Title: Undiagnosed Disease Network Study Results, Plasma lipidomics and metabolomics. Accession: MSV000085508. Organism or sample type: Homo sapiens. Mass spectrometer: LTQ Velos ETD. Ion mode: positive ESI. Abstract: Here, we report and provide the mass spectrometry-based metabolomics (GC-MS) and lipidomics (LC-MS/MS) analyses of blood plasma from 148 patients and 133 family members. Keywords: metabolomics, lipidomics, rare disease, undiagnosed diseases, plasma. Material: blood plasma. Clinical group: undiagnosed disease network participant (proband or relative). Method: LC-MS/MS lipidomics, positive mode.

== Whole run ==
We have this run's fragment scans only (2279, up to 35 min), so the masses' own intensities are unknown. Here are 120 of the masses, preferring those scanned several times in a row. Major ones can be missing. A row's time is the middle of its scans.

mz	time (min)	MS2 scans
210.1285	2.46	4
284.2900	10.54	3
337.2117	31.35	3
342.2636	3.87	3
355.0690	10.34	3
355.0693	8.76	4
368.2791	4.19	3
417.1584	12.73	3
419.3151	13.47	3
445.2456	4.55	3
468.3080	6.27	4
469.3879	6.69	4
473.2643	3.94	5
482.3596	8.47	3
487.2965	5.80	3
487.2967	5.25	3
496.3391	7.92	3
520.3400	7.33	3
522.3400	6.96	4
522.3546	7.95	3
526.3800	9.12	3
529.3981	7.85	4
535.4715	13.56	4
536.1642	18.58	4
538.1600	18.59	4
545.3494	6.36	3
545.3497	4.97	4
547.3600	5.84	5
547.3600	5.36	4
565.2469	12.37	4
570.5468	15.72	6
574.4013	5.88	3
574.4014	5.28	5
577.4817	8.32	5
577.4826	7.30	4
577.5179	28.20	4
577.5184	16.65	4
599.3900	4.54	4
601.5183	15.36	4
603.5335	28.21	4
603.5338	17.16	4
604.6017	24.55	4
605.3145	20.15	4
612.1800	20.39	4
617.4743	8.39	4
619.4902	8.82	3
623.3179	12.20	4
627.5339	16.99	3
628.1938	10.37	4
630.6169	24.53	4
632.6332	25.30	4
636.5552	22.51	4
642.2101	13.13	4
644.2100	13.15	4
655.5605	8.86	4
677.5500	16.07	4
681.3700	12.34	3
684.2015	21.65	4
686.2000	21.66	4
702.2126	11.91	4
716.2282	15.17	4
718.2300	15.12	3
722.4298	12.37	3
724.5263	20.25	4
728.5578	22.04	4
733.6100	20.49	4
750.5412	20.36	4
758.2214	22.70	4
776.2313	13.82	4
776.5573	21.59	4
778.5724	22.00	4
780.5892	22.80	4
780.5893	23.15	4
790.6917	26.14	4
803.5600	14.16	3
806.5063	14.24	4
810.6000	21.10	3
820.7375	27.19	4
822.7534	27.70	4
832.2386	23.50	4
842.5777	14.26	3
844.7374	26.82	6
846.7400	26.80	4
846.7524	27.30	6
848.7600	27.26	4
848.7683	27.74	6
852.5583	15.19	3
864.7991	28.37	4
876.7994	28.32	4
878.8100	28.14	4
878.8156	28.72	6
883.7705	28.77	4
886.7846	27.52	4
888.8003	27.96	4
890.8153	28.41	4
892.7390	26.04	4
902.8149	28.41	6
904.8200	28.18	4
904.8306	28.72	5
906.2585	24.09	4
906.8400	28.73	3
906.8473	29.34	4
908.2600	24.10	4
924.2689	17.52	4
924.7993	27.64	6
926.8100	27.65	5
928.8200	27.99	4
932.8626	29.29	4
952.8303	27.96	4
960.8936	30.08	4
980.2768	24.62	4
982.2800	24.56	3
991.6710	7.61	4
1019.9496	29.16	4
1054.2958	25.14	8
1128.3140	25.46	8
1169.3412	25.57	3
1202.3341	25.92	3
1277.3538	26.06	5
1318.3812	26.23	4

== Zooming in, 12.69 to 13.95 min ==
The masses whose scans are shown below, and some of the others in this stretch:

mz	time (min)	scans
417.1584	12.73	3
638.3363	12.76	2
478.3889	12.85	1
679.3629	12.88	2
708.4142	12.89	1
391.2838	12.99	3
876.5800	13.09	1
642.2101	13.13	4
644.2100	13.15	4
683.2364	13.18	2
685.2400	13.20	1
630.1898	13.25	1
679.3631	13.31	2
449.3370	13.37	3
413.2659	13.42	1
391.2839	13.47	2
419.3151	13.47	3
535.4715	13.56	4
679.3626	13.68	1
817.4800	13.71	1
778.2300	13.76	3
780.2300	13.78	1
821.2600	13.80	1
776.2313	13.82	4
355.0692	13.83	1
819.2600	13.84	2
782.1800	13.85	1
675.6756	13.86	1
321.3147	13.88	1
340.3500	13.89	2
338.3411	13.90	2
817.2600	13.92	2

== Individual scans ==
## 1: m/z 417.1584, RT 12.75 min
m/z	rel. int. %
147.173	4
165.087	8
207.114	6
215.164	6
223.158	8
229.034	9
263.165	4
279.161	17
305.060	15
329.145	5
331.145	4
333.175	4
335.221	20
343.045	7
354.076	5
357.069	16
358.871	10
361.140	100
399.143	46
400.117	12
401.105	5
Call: Best ion formula, uncertain: C19H31O6P2+. This scan alone may not settle the call. Much of the strong signal is not assigned to this ion.

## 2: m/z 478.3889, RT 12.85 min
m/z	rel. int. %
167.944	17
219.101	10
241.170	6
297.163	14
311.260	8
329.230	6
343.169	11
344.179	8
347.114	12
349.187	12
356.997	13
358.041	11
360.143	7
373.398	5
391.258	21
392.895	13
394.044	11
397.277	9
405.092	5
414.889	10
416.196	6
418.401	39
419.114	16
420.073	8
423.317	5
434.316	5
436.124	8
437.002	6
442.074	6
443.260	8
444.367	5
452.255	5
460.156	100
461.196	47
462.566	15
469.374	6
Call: Best ion formula, uncertain: C29H52NO4+. Much of the strong signal is not assigned to this ion.

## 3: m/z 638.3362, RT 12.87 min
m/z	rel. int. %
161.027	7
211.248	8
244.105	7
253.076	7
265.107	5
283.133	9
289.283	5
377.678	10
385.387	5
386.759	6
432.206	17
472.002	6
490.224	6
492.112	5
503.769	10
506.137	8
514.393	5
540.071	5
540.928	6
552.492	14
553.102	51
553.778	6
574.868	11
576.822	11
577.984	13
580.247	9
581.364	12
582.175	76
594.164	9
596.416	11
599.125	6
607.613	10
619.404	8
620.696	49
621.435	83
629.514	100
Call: Best ion formula, uncertain: C33H54NO7P2+. Another ion of the same compound would help confirm this. Much of the strong signal is not assigned to this ion.

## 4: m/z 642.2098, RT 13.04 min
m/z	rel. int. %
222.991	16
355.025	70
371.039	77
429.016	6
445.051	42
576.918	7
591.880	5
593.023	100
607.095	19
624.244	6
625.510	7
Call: Likely siloxane background ion. This scan alone may not settle the call. (p = 0.93)

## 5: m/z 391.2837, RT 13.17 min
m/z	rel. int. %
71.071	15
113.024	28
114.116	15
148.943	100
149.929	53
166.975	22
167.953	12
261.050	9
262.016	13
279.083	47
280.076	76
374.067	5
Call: Best ion formula, uncertain: C24H39O4+. This scan alone may not settle the call. Much of the strong signal is not assigned to this ion.

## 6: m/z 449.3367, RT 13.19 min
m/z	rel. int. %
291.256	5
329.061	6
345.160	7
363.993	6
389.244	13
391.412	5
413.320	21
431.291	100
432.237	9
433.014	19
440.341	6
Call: Best ion formula, uncertain: C26H45N2O4+. This scan alone may not settle the call. Much of the strong signal is not assigned to this ion.

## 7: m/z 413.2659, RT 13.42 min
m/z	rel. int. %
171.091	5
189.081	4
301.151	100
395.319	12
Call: The ion is C24H38NaO4+. Another ion of the same compound would help confirm this. Much of the strong signal is not assigned to this ion.

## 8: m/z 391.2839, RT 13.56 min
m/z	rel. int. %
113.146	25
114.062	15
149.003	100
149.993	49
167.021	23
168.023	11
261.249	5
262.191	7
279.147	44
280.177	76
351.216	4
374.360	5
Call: Best ion formula, uncertain: C24H39O4+. This scan alone may not settle the call. Much of the strong signal is not assigned to this ion.

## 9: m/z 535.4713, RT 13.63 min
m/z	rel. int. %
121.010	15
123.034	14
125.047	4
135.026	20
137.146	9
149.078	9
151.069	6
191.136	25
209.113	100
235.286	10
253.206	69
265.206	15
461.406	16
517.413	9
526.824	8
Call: The ion is C34H63O4+. This scan alone may not settle the call. Much of the strong signal is not assigned to this ion.

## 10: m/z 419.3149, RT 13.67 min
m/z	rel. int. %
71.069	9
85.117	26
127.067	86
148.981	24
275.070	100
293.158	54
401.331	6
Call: Best ion formula, uncertain: C26H43O4+. This scan alone may not settle the call. Much of the strong signal is not assigned to this ion.

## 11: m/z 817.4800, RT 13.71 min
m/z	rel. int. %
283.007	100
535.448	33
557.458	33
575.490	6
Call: Best ion formula, uncertain: C40H75NaO13P+. This scan alone may not settle the call. (p = 0.71).
Peak formulas, by exact mass: 557.458: C36H61O4+; 575.490: C33H67O7+

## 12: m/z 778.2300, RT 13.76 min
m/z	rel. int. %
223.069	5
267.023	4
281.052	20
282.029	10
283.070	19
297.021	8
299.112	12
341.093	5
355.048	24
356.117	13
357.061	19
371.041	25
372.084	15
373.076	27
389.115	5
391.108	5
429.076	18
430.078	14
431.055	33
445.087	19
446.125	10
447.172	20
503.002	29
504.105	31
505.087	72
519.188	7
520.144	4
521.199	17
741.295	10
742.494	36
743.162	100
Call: Likely siloxane background ion. This scan alone may not settle the call. (p = 0.93)

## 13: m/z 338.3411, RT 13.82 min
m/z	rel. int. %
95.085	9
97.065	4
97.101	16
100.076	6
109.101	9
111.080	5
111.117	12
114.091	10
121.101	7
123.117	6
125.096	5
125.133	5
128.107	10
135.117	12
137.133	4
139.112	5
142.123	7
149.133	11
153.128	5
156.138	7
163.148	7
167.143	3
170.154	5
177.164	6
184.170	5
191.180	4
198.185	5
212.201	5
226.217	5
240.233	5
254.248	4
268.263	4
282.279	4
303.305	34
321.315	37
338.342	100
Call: C22H43NO, seen as [M+H]+: FA 22:1 amide. (fatty acid amide).
Peak formulas, by exact mass: 97.101: C7H13+; 109.101: C8H13+; 111.117: C8H15+; 114.091: C6H12NO+; 121.101: C9H13+; 123.117: C9H15+; 125.133: C9H17+; 128.107: C7H14NO+; 135.117: C10H15+; 137.133: C10H17+; 139.112: C9H15O+ (loss of C13H29N); 142.123: C8H16NO+ (loss of C14H28); 149.133: C11H17+; 153.128: C10H17O+ (loss of C12H27N); 156.138: C9H18NO+ (loss of C13H26); 163.148: C12H19+; 167.143: C11H19O+ (loss of C11H25N); 170.154: C10H20NO+ (loss of C12H24); 177.164: C13H21+; 184.170: C11H22NO+ (loss of C11H22); 198.185: C12H24NO+ (loss of C10H20); 212.201: C13H26NO+ (loss of C9H18); 226.217: C14H28NO+ (loss of C8H16); 240.233: C15H30NO+ (loss of C7H14); 254.248: C16H32NO+ (loss of C6H12); 268.263: C17H34NO+ (loss of C5H10); 282.279: C18H36NO+ (loss of C4H8); 303.305: C22H39+ (loss of H2O + NH3); 321.315: C22H41O+ (loss of NH3); 338.342: C22H44NO+ precursor

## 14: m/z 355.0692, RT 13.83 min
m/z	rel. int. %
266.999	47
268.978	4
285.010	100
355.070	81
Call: Likely siloxane background ion. (p = 0.95)

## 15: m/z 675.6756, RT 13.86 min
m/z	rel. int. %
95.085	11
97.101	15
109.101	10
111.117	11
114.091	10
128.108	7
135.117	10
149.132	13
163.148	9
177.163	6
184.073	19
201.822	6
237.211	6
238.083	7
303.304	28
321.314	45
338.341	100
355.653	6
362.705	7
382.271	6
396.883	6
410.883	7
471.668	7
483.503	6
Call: Elutes with scan 13, and together they fit one molecule, C22H43NO, as [M+H]+ there and [2M+H]+ here. That would make the ion C44H87N2O2+.
Peak formulas, by exact mass: 95.085: C7H11+; 97.101: C7H13+; 109.101: C8H13+; 111.117: C8H15+; 114.091: C6H12NO+; 128.108: C7H14NO+; 135.117: C10H15+; 149.132: C11H17+; 163.148: C12H19+; 177.163: C13H21+; 303.304: C22H39+; 321.314: C22H41O+; 338.341: C22H44NO+

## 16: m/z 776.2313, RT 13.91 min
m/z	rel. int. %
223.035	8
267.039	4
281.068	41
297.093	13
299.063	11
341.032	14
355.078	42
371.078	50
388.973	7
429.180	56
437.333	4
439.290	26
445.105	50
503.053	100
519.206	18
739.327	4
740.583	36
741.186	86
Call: Likely siloxane background ion. This scan alone may not settle the call. (p = 0.93)

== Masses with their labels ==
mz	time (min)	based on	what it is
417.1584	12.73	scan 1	tentatively C19H31O6P2+ (the spectrum may be mixed)
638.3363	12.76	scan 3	tentatively C33H54NO7P2+ (the spectrum may be mixed)
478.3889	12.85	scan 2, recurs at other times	tentatively C29H52NO4+ (the spectrum may be mixed) (perhaps background, or a peak's tail)
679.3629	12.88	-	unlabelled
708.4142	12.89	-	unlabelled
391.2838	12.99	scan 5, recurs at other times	tentatively C24H39O4+ (the spectrum may be mixed) (perhaps background, or a peak's tail)
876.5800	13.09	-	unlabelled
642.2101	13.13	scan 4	probably a siloxane background ion
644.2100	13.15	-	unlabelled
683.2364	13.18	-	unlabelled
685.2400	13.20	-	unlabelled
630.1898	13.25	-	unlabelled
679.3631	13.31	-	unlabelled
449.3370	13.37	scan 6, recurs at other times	tentatively C26H45N2O4+ (the spectrum may be mixed) (perhaps background, or a peak's tail)
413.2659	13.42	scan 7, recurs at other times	probably C24H38NaO4+ (the spectrum may be mixed) (perhaps background, or a peak's tail)
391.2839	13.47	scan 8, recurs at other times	tentatively C24H39O4+ (the spectrum may be mixed) (perhaps background, or a peak's tail)
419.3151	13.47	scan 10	tentatively C26H43O4+ (the spectrum may be mixed)
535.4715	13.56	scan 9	probably C34H63O4+ (the spectrum may be mixed)
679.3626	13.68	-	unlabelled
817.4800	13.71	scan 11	tentatively C40H75NaO13P+
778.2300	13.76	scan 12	probably a siloxane background ion
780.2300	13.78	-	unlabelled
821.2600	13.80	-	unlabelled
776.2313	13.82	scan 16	probably a siloxane background ion
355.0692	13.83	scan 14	probably a siloxane background ion
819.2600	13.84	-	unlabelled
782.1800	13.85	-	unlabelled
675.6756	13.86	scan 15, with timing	probably [2M+H]+ of the molecule that gives 338.3411 (putatively FA 22:1 amide), usually a lab contaminant
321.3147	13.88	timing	probably [M+H-NH3]+ of the molecule that gives 338.3411 (putatively FA 22:1 amide), usually a lab contaminant
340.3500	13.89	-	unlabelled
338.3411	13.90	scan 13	putatively FA 22:1 amide, C22H43NO [M+H]+, usually a lab contaminant
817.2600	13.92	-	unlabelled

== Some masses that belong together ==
- At 13.90 min, 3 masses probably come from one molecule, putatively FA 22:1 amide (C22H43NO), usually a lab contaminant: 338.3411 [M+H]+, 675.6756 [2M+H]+ and 321.3147 [M+H-NH3]+.